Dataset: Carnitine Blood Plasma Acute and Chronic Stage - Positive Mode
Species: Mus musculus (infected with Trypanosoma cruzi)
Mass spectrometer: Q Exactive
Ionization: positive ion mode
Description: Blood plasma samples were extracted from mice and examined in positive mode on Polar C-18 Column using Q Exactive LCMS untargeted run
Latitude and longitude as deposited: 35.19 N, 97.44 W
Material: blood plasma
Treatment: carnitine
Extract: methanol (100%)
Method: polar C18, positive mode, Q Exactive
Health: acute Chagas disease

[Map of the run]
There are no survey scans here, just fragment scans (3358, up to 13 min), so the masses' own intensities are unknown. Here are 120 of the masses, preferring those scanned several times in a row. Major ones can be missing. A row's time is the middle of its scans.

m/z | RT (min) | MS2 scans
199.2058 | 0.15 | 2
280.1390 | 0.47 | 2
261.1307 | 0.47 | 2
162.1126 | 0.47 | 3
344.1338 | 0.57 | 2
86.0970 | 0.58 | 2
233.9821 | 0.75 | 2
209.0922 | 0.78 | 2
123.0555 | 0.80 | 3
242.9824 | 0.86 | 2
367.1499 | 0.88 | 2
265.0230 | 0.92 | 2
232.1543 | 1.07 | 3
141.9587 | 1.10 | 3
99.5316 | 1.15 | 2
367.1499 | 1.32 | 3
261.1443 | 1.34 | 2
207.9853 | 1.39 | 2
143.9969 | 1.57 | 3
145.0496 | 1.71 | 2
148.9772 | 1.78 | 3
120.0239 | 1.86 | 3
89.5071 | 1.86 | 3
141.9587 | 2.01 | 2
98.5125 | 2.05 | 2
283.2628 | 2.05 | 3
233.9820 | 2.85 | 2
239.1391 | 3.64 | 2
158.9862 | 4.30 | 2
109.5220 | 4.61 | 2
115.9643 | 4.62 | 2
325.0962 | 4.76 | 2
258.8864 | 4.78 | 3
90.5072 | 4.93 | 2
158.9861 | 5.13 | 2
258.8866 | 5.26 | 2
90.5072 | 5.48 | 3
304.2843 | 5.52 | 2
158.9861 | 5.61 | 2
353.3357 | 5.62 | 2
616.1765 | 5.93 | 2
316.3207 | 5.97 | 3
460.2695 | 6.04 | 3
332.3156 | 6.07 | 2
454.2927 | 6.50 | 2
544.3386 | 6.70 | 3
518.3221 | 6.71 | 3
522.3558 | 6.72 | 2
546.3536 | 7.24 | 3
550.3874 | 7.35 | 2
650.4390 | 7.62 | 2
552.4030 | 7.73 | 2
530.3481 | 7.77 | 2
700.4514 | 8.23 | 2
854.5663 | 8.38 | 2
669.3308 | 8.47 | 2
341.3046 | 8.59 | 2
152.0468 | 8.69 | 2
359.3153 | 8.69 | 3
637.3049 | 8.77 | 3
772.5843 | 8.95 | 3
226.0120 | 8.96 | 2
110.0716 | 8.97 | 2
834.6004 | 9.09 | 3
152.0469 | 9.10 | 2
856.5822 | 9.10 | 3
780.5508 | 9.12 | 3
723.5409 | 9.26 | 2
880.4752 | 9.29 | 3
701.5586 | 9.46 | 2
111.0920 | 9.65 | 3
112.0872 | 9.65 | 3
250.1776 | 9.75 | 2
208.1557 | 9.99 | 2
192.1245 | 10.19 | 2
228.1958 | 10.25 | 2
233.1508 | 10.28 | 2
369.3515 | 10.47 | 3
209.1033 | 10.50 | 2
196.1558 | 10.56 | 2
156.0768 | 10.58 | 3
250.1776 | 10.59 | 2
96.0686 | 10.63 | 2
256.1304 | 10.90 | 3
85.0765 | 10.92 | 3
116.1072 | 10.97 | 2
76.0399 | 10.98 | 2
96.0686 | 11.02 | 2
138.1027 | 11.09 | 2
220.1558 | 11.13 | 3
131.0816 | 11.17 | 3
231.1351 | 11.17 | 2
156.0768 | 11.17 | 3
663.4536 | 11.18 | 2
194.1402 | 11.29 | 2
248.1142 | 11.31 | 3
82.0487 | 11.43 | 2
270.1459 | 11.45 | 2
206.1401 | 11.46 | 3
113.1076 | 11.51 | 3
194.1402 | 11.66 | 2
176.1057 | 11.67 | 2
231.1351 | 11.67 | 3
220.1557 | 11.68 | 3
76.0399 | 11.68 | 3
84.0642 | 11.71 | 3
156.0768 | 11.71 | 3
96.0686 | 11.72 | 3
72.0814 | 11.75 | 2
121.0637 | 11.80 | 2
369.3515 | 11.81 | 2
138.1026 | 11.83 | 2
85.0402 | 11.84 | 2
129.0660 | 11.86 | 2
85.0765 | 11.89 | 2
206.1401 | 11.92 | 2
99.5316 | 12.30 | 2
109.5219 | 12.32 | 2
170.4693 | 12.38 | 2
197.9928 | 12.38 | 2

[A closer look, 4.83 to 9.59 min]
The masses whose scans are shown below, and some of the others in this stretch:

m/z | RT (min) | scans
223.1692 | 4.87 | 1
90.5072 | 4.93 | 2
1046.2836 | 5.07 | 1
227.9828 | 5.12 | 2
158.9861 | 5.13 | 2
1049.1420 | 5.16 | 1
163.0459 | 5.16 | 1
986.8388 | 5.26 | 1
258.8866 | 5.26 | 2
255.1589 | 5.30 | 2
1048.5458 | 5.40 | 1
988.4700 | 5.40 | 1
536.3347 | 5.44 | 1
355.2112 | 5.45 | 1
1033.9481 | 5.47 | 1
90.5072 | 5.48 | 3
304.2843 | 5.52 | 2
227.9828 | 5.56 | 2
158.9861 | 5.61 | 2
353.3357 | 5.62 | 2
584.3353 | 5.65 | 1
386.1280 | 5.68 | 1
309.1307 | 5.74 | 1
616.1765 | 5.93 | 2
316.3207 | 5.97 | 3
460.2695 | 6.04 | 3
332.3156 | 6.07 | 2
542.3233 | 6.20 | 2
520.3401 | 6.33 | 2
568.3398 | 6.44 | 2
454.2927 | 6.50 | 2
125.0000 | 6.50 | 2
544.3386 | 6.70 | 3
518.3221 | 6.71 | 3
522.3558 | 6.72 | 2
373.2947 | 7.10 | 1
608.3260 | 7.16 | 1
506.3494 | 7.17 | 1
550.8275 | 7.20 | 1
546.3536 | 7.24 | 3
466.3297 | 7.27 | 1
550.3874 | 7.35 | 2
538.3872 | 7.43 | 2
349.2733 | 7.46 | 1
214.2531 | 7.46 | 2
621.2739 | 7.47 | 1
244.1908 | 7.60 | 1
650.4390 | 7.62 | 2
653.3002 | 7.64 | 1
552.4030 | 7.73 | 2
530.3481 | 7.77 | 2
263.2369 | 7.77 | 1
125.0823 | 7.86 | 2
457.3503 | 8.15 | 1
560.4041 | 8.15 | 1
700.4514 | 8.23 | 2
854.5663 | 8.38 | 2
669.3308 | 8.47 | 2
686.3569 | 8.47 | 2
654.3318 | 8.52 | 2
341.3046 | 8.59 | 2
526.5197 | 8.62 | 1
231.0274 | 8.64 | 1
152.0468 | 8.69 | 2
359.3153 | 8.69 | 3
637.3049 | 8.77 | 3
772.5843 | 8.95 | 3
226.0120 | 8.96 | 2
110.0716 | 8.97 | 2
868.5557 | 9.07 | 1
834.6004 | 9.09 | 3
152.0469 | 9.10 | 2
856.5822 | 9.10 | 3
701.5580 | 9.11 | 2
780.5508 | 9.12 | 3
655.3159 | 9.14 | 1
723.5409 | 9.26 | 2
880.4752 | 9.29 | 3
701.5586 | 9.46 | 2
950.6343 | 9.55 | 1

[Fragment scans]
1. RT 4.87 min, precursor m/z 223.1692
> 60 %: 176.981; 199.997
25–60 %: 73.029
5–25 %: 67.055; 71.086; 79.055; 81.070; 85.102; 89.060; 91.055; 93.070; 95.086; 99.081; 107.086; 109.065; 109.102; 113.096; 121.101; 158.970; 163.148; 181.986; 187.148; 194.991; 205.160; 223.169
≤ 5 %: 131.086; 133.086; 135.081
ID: The ion is C14H23O2+. Much of the strong signal is not assigned to this ion.

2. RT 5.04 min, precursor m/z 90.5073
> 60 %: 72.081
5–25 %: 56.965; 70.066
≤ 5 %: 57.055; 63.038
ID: No annotation.

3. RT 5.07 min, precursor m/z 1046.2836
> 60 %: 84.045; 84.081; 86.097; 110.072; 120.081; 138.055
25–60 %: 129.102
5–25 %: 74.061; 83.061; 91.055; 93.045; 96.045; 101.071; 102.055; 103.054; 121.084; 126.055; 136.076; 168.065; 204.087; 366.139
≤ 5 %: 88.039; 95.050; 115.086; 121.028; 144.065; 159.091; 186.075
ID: Fragments with one fitting formula: 136.076 C8H10NO+, 126.055 C6H8NO2+, 120.081 C8H10N+, 110.072 C5H8N3+, 103.054 C8H7+, 102.055 C4H8NO2+, 101.071 C4H9N2O+, 96.045 C5H6NO+, 93.045 C5H5N2+, 91.055 C7H7+, 86.097 C5H12N+, 84.081 C5H10N+, 84.045 C4H6NO+, 83.061 C4H7N2+, 74.061 C3H8NO+. Often a marker: 136.076 (tyrosine immonium), 120.081 (phenylalanine immonium), 110.072 (histidine immonium); isomers are possible.

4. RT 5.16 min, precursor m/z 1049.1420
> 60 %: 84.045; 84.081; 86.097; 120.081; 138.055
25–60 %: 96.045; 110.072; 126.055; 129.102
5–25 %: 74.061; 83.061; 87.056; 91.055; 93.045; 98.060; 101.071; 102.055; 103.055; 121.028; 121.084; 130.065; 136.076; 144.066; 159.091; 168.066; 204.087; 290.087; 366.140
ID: Fragments with one fitting formula: 159.091 C10H11N2+, 144.066 C6H10NO3+, 136.076 C8H10NO+, 130.065 C9H8N+, 126.055 C6H8NO2+, 120.081 C8H10N+, 110.072 C5H8N3+, 103.055 C8H7+, 102.055 C4H8NO2+, 101.071 C4H9N2O+, 98.060 C5H8NO+, 96.045 C5H6NO+, 93.045 C5H5N2+, 91.055 C7H7+, 87.056 C3H7N2O+, 86.097 C5H12N+, 84.081 C5H10N+, 84.045 C4H6NO+, 83.061 C4H7N2+, 74.061 C3H8NO+. Often a marker: 136.076 (tyrosine immonium), 120.081 (phenylalanine immonium), 110.072 (histidine immonium); isomers are possible.

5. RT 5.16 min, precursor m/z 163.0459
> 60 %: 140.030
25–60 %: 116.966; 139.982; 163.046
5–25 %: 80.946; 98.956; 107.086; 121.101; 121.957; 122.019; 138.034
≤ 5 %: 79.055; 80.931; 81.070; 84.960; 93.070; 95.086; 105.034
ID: Not annotated.

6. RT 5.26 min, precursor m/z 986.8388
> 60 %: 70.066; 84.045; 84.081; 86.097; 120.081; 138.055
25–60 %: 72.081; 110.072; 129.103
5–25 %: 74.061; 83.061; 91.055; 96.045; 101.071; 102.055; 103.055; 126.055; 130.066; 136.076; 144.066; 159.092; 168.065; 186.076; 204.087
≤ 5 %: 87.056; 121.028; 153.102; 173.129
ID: Fragments with one fitting formula: 159.092 C10H11N2+, 144.066 C6H10NO3+, 136.076 C8H10NO+, 130.066 C9H8N+, 129.103 C6H13N2O+, 120.081 C8H10N+, 110.072 C5H8N3+, 103.055 C8H7+, 102.055 C4H8NO2+, 101.071 C4H9N2O+, 96.045 C5H6NO+, 91.055 C7H7+, 86.097 C5H12N+, 84.081 C5H10N+, 84.045 C4H6NO+, 83.061 C4H7N2+, 74.061 C3H8NO+, 72.081 C4H10N+, 70.066 C4H8N+. Often a marker: 120.081 (phenylalanine immonium), 110.072 (histidine immonium), 86.097 (leucine or isoleucine immonium); isomers are possible.

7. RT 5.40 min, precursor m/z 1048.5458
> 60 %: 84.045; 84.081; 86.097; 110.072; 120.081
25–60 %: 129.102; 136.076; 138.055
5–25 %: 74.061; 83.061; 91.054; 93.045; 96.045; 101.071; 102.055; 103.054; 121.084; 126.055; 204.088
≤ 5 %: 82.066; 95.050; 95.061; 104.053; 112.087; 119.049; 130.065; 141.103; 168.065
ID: Fragments with one fitting formula: 138.055 C7H8NO2+, 129.102 C6H13N2O+, 126.055 C6H8NO2+, 120.081 C8H10N+, 110.072 C5H8N3+, 103.054 C8H7+, 102.055 C4H8NO2+, 101.071 C4H9N2O+, 96.045 C5H6NO+, 93.045 C5H5N2+, 91.054 C7H7+, 86.097 C5H12N+, 84.081 C5H10N+, 84.045 C4H6NO+, 83.061 C4H7N2+, 74.061 C3H8NO+. Often a marker: 120.081 (phenylalanine immonium), 110.072 (histidine immonium), 86.097 (leucine or isoleucine immonium); isomers are possible.

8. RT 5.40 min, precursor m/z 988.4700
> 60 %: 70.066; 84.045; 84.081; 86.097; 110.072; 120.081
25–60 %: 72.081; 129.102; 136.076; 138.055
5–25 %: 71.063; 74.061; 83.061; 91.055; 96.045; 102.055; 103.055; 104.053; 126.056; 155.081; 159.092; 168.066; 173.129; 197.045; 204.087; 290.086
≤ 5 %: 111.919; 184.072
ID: Fragments with one fitting formula: 173.129 C8H17N2O2+, 159.092 C10H11N2+, 136.076 C8H10NO+, 126.056 C6H8NO2+, 120.081 C8H10N+, 110.072 C5H8N3+, 103.055 C8H7+, 102.055 C4H8NO2+, 96.045 C5H6NO+, 91.055 C7H7+, 86.097 C5H12N+, 84.081 C5H10N+, 84.045 C4H6NO+, 83.061 C4H7N2+, 74.061 C3H8NO+, 72.081 C4H10N+, 70.066 C4H8N+. Often a marker: 136.076 (tyrosine immonium), 120.081 (phenylalanine immonium), 110.072 (histidine immonium); isomers are possible.

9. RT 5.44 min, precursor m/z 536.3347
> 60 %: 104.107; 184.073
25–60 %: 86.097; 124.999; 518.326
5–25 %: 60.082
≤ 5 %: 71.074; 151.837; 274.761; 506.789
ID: Tentatively the lipid LPC 18:2;O (C26H50NO8P, [M+H]+). Estimated probability 0.95.
Fragment ions:
  60.082 C3H10N+
  86.097 C5H12N+
  104.107 C5H14NO+
  124.999 C2H6O4P+
  184.073 C5H15NO4P+
  518.326 C26H49NO7P+ loss of H2O

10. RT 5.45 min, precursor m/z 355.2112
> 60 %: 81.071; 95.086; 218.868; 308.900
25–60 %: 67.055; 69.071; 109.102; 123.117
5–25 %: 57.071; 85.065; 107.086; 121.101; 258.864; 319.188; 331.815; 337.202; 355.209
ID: The ion is C19H31O6+. A better scan would help confirm this. Estimated probability 0.95.
Fragment ions:
  57.071 C4H9+
  67.055 C5H7+
  69.071 C5H9+
  81.071 C6H9+
  85.065 C5H9O+
  95.086 C7H11+
  107.086 C8H11+
  109.102 C8H13+
  121.101 C9H13+
  123.117 C9H15+
  337.202 C19H29O5+ loss of H2O
  355.209 C19H31O6+ precursor

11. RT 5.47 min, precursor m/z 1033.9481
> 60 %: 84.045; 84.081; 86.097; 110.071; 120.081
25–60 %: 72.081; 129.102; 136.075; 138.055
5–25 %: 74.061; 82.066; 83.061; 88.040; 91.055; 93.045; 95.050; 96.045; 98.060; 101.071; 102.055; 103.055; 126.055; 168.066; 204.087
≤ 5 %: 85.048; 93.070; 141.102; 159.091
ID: Fragments with one fitting formula: 120.081 C8H10N+, 110.071 C5H8N3+, 103.055 C8H7+, 102.055 C4H8NO2+, 101.071 C4H9N2O+, 98.060 C5H8NO+, 96.045 C5H6NO+, 95.050 C6H7O+, 93.045 C5H5N2+, 91.055 C7H7+, 88.040 C3H6NO2+, 86.097 C5H12N+, 84.081 C5H10N+, 84.045 C4H6NO+, 83.061 C4H7N2+, 82.066 C5H8N+, 74.061 C3H8NO+, 72.081 C4H10N+. Often a marker: 120.081 (phenylalanine immonium), 110.071 (histidine immonium), 91.055 (benzyl or tropylium); isomers are possible.

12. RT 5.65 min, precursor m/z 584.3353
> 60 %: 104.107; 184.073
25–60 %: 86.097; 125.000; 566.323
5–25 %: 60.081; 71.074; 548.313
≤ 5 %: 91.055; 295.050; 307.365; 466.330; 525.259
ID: Tentatively the lipid LPC 22:6;O (C30H50NO8P, [M+H]+). Estimated probability 0.59.
Fragment ions:
  60.081 C3H10N+
  86.097 C5H12N+
  104.107 C5H14NO+
  125.000 C2H6O4P+
  184.073 C5H15NO4P+

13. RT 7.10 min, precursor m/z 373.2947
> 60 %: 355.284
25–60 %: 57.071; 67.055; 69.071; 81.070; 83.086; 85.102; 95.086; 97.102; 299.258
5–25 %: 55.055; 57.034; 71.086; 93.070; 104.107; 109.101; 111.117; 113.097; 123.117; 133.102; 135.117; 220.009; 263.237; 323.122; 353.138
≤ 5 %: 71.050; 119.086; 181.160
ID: Likely the lipid MG 18:1;O (C21H40O5, [M+H]+). Estimated probability 0.88.
Fragment ions:
  55.055 C4H7+
  57.034 C3H5O+
  57.071 C4H9+
  67.055 C5H7+
  69.071 C5H9+
  71.086 C5H11+
  81.070 C6H9+
  83.086 C6H11+
  85.102 C6H13+
  93.070 C7H9+
  95.086 C7H11+
  97.102 C7H13+
  109.101 C8H13+
  111.117 C8H15+
  113.097 C7H13O+
  119.086 C9H11+
  123.117 C9H15+
  133.102 C10H13+
  135.117 C10H15+
  181.160 C12H21O+
  263.237 C18H31O+
  299.258 C18H35O3+ loss of C3H6O2
  355.284 C21H39O4+ loss of H2O

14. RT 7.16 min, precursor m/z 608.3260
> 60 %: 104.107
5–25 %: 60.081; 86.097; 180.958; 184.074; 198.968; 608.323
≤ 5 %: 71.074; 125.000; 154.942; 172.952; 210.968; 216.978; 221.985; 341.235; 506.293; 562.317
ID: Fragments with one fitting formula: 104.107 C5H14NO+, 86.097 C5H12N+, 60.081 C3H10N+. Often a marker: 104.107 (choline); isomers are possible.

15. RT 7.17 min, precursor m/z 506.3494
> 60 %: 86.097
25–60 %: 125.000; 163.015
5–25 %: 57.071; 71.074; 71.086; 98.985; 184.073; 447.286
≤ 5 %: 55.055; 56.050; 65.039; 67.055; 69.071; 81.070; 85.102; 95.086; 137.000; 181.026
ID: Fragments with one fitting formula: 86.097 C5H12N+, 71.086 C5H11+, 57.071 C4H9+.

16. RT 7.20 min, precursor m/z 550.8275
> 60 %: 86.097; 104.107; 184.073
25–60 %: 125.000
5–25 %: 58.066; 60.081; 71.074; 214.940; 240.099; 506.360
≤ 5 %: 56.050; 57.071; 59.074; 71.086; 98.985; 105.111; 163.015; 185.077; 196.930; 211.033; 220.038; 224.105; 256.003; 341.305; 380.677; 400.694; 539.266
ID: Fragments with one fitting formula: 104.107 C5H14NO+, 86.097 C5H12N+, 60.081 C3H10N+, 58.066 C3H8N+. Often a marker: 104.107 (choline); isomers are possible.

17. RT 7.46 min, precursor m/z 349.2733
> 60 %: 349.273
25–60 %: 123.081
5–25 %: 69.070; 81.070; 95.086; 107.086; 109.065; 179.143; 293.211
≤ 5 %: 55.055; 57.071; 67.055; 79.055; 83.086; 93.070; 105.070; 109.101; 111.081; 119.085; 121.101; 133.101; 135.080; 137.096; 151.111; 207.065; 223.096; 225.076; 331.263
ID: [M+H]+ of C22H36O3; a weak lead is 12,15-Epoxy-13,14-dimethyleicosa-10,12,14-trienoic acid, CCCCCc1oc(C=CCCCCCCCCC(=O)O)c(C)c1C or something close to it. Estimated probability 0.53.
Fragment ions:
  55.055 C4H7+
  67.055 C5H7+
  69.070 C5H9+
  81.070 C6H9+
  83.086 C6H11+
  93.070 C7H9+
  95.086 C7H11+
  107.086 C8H11+
  109.065 C7H9O+
  123.081 C8H11O+
  135.080 C9H11O+
  179.143 C12H19O+
  331.263 C22H35O2+ loss of H2O
  349.273 C22H37O3+ precursor

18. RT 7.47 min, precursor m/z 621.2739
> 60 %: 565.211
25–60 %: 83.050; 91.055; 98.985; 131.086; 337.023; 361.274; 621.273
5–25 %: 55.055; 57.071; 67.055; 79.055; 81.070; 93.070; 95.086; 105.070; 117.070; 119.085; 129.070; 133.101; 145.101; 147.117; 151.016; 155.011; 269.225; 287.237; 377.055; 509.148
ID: Losses from the precursor: C4H8 to 565.211. Fragments with one fitting formula: 147.117 C11H15+, 145.101 C11H13+, 133.101 C10H13+, 131.086 C10H11+, 129.070 C10H9+, 119.085 C9H11+, 117.070 C9H9+, 105.070 C8H9+, 95.086 C7H11+, 93.070 C7H9+, 91.055 C7H7+, 83.050 C5H7O+, 81.070 C6H9+, 79.055 C6H7+, 67.055 C5H7+, 57.071 C4H9+, 55.055 C4H7+. Often a marker: 91.055 (benzyl or tropylium); isomers are possible. Formula candidates: C26H46NaO15+, score 0.15.

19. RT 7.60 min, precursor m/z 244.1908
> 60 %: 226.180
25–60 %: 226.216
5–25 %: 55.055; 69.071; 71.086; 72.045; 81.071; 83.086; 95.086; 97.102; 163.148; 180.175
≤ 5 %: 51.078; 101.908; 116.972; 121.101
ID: Ion C13H26NO3+, likely [M+H]+ of C13H25NO3; structure open. Estimated probability 0.85.
Possible structures for C13H25NO3 [M+H]+ (probability):
  CN(C)C(=O)CCCCCCCCCC(=O)O (in silico) 0.09
  N-Undecanoylglycine, CCCCCCCCCCC(=O)NCC(=O)O 0.04
  12-formamidododecanoic acid, O=CNCCCCCCCCCCCC(=O)O 0.04
  12-(methylamino)-12-oxododecanoic acid, CNC(=O)CCCCCCCCCCC(=O)O 0.03
  something else 0.80
Fragment ions:
  55.055 C4H7+
  69.071 C5H9+
  71.086 C5H11+
  72.045 C3H6NO+
  81.071 C6H9+
  83.086 C6H11+
  95.086 C7H11+
  97.102 C7H13+
  121.101 C9H13+
  180.175 C12H22N+ loss of CH2O2 + H2O
  226.180 C13H24NO2+ loss of H2O

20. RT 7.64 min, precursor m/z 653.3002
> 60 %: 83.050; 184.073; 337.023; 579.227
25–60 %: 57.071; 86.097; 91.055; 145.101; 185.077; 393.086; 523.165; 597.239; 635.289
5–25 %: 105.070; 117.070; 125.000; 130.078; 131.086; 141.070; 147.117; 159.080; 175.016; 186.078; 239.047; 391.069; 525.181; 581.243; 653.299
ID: Losses from the precursor: C4H8 to 597.239. Fragments with one fitting formula: 147.117 C11H15+, 145.101 C11H13+, 141.070 C11H9+, 131.086 C10H11+, 117.070 C9H9+, 105.070 C8H9+, 91.055 C7H7+, 86.097 C5H12N+, 83.050 C5H7O+, 57.071 C4H9+. Often a marker: 91.055 (benzyl or tropylium); isomers are possible. Formula candidates: C34H42FN4O8+, score 0.50.

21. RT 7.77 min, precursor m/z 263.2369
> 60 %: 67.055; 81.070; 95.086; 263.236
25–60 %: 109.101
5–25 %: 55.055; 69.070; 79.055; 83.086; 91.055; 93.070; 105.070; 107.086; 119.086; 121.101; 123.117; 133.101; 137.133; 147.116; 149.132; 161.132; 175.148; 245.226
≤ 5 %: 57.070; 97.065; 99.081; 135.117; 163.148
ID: The ion is C18H31O+. Estimated probability 1.00. Class: Fatty Acyls.
Fragment ions:
  55.055 C4H7+
  57.070 C4H9+
  67.055 C5H7+
  69.070 C5H9+
  79.055 C6H7+
  81.070 C6H9+
  83.086 C6H11+
  91.055 C7H7+
  93.070 C7H9+
  95.086 C7H11+
  97.065 C6H9O+
  99.081 C6H11O+
  105.070 C8H9+
  107.086 C8H11+
  109.101 C8H13+
  119.086 C9H11+
  121.101 C9H13+
  123.117 C9H15+
  133.101 C10H13+
  135.117 C10H15+
  137.133 C10H17+
  147.116 C11H15+
  149.132 C11H17+
  161.132 C12H17+
  163.148 C12H19+
  175.148 C13H19+ loss of C5H12O
  263.236 C18H31O+ precursor

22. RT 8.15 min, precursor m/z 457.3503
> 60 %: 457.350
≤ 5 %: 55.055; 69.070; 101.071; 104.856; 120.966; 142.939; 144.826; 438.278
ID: Best ion formula, uncertain: C24H50NaO6+. This ion alone may not settle the call.

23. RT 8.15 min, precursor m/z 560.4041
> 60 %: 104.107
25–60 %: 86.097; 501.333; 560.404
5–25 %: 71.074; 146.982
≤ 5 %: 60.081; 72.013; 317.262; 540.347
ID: Likely the lipid LPC O-20:0 (C28H60NO6P, [M+Na]+). Estimated probability 0.77.
Fragment ions:
  86.097 C5H12N+
  104.107 C5H14NO+
  146.982 C2H5NaO4P+
  501.333 C25H51NaO6P+ loss of C3H9N
  560.404 C28H60NNaO6P+ precursor

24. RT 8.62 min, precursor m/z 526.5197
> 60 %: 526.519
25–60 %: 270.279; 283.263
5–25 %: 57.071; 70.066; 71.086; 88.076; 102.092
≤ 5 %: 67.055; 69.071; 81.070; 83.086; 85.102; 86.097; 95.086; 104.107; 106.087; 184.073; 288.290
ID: The ion is C33H68NO3+. Estimated probability 0.98.
Fragment ions:
  57.071 C4H9+
  67.055 C5H7+
  69.071 C5H9+
  71.086 C5H11+
  81.070 C6H9+
  85.102 C6H13+
  95.086 C7H11+
  270.279 C17H36NO+
  288.290 C17H38NO2+
  526.519 C33H68NO3+ precursor

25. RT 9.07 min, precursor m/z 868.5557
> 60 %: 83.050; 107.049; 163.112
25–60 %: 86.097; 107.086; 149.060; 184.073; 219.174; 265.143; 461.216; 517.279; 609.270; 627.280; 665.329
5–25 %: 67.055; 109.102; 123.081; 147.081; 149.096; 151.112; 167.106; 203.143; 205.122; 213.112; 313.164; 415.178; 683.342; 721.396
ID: Fragments with one fitting formula: 151.112 C10H15O+, 123.081 C8H11O+, 109.102 C8H13+, 107.086 C8H11+, 107.049 C7H7O+, 86.097 C5H12N+, 83.050 C5H7O+, 67.055 C5H7+.

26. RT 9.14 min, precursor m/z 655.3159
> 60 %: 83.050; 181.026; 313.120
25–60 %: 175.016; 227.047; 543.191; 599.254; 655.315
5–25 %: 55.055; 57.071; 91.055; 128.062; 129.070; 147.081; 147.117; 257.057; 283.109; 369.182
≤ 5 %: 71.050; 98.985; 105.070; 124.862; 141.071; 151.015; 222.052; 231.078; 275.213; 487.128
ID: Best ion formula, uncertain: C33H53O9P2+. Estimated probability 0.66.
Possible structures for C33H52O9P2 [M+H]+ (probability):
  CC(C)(C)c1ccc(OP(=O)(O)OCC2(CO)COP(=O)(Oc3ccc(C(C)(C)C)cc3C(C)(C)C)OC2)c(C(C)(C)C)c1 (in silico) 0.13
  something else 0.87
Fragment ions:
  55.055 C4H7+
  57.071 C4H9+
  83.050 C5H7O+
  91.055 C7H7+
  98.985 H4O4P+
  129.070 C10H9+
  147.081 C10H11O+
  147.117 C11H15+
  175.016 C6H8O4P+
  181.026 C5H10O5P+
  227.047 C10H12O4P+
  257.057 C11H14O5P+
  283.109 C14H20O4P+
  313.120 C15H22O5P+
  369.182 C19H30O5P+
  543.191 C25H37O9P2+
  599.254 C29H45O9P2+ loss of C4H8
  655.315 C33H53O9P2+ precursor

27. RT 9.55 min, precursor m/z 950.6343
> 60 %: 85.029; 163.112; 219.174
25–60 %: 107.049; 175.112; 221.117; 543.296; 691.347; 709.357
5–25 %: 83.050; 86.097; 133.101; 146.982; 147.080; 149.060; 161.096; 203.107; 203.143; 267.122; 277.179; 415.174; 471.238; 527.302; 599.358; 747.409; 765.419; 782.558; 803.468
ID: Best ion formula, uncertain: C56H88NO11+. Estimated probability 0.55.
Possible structures for C56H84O11 [M+NH4]+ (probability):
  CC(C)(C)c1cc(CCC(=O)OCC(CO)(COC(=O)CCc2cc(C(C)(C)C)c(O)c(C(C)(C)C)c2)COC(=O)C(O)Cc2cc(C(C)(C)C)c(O)c(C(C)(C)C)c2)cc(C(C)(C)C)c1O (in silico) 0.05
  CC(C)(C)c1cc(CCC(=O)OCC(CO)(COC(=O)CCc2cc(C(C)(C)C)c(O)c(C(C)(C)C)c2)COC(=O)CCc2cc(C(C)(C)C)c(O)c(C(C)(C)CO)c2)cc(C(C)(C)C)c1O (in silico) 0.04
  CC(C)(C)c1cc(CCC(=O)OCC(CO)(COC(=O)CCc2cc(C(C)(C)C)c(O)c(C(C)(C)C)c2)COC(=O)CCc2cc(C(C)(C)C)c(O)c(C(C)(C)C)c2O)cc(C(C)(C)C)c1O (in silico) 0.03
  something else 0.88
Fragment ions:
  83.050 C5H7O+
  85.029 C4H5O2+
  107.049 C7H7O+
  133.101 C10H13+
  147.080 C10H11O+
  149.060 C9H9O2+
  161.096 C11H13O+
  163.112 C11H15O+
  175.112 C12H15O+
  203.107 C13H15O2+
  203.143 C14H19O+
  219.174 C15H23O+
  221.117 C13H17O3+
  415.174 C23H27O7+
  471.238 C27H35O7+
  527.302 C31H43O7+
  543.296 C31H43O8+
  599.358 C35H51O8+
  782.558 C47H76NO8+

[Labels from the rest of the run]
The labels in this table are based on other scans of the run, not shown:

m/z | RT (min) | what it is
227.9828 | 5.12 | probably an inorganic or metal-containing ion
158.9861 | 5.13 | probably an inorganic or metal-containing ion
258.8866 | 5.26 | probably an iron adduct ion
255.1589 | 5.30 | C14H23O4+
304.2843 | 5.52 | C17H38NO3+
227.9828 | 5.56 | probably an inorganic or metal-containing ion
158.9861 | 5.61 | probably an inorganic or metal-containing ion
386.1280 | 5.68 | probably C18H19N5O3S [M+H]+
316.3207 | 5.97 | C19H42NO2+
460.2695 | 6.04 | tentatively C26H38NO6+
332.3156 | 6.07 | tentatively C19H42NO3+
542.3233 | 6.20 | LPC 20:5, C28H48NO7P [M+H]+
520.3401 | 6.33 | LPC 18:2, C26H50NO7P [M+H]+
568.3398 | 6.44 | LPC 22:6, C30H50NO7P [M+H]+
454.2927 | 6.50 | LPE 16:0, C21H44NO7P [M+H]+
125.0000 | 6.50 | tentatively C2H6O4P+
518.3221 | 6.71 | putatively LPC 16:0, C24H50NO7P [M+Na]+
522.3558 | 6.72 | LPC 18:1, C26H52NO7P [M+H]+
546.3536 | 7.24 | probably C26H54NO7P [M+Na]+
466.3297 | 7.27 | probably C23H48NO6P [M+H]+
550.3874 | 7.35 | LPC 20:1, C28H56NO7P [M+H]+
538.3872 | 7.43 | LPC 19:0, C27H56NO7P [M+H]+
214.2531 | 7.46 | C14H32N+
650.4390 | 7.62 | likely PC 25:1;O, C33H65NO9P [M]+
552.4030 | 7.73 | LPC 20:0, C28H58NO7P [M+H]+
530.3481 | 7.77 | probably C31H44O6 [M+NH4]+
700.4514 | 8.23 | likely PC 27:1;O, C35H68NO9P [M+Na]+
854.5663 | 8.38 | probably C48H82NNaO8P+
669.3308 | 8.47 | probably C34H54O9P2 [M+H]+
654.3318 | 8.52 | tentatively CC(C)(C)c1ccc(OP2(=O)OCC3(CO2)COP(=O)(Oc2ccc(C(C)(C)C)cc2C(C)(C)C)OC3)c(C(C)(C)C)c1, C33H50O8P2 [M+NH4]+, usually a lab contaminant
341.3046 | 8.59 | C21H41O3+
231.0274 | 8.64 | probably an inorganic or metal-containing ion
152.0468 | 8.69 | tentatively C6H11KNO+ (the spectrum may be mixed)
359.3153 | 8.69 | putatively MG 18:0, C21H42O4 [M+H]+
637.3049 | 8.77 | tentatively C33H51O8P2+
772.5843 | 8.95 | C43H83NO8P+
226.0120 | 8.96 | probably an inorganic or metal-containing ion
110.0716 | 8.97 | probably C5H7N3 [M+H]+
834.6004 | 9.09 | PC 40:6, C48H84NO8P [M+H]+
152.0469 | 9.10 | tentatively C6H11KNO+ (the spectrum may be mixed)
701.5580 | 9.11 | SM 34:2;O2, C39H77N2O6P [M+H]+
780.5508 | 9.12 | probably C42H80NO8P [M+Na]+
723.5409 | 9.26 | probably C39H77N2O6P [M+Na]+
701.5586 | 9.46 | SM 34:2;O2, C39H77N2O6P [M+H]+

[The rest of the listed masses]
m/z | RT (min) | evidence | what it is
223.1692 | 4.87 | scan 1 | probably C14H23O2+ (the spectrum may be mixed)
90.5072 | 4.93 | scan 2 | no label
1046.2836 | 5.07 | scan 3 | no label
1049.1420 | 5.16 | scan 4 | no label
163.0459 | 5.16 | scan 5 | no label
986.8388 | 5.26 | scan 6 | no label
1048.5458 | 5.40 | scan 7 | no label
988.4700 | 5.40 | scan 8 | no label
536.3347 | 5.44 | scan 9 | tentatively LPC 18:2;O, C26H50NO8P [M+H]+
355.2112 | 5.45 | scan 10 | probably C19H31O6+
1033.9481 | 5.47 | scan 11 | no label
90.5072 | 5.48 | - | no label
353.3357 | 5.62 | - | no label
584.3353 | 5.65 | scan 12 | tentatively LPC 22:6;O, C30H50NO8P [M+H]+
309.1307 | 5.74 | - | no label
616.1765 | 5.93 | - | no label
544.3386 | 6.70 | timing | probably [M+Na]+ of the molecule that gives 522.3558 (LPC 18:1)
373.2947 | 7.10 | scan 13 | likely MG 18:1;O, C21H40O5 [M+H]+
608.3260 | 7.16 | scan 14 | no label
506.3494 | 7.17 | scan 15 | no label
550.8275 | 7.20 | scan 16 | no label
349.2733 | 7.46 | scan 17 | tentatively 12,15-Epoxy-13,14-dimethyleicosa-10,12,14-trienoic acid or an isomer, C22H36O3 [M+H]+
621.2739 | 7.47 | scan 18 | no label
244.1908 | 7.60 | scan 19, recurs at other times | probably C13H25NO3 [M+H]+ (perhaps background, or a peak's tail)
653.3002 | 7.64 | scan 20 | no label
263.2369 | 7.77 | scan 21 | C18H31O+
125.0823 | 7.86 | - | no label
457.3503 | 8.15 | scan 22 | tentatively C24H50NaO6+
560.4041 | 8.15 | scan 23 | likely LPC O-20:0, C28H60NO6P [M+Na]+
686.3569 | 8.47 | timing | probably [M+NH4]+ of the molecule that gives 669.3308 (C34H54O9P2)
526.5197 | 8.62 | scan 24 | C33H68NO3+
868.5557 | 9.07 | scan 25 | no label
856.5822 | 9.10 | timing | probably [M+Na]+ of the molecule that gives 834.6004 (PC 40:6)
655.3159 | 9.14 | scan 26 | tentatively C33H53O9P2+
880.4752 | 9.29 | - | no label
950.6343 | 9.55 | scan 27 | tentatively C56H88NO11+

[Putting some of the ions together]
- At 6.72 min, 2 masses probably come from one molecule, LPC 18:1 (C26H52NO7P): 522.3558 [M+H]+ and 544.3386 [M+Na]+.
- At 8.47 min, 2 masses probably come from one molecule, C34H54O9P2: 669.3308 [M+H]+ and 686.3569 [M+NH4]+.
- At 9.09 min, 2 masses probably come from one molecule, PC 40:6 (C48H84NO8P): 834.6004 [M+H]+ and 856.5822 [M+Na]+.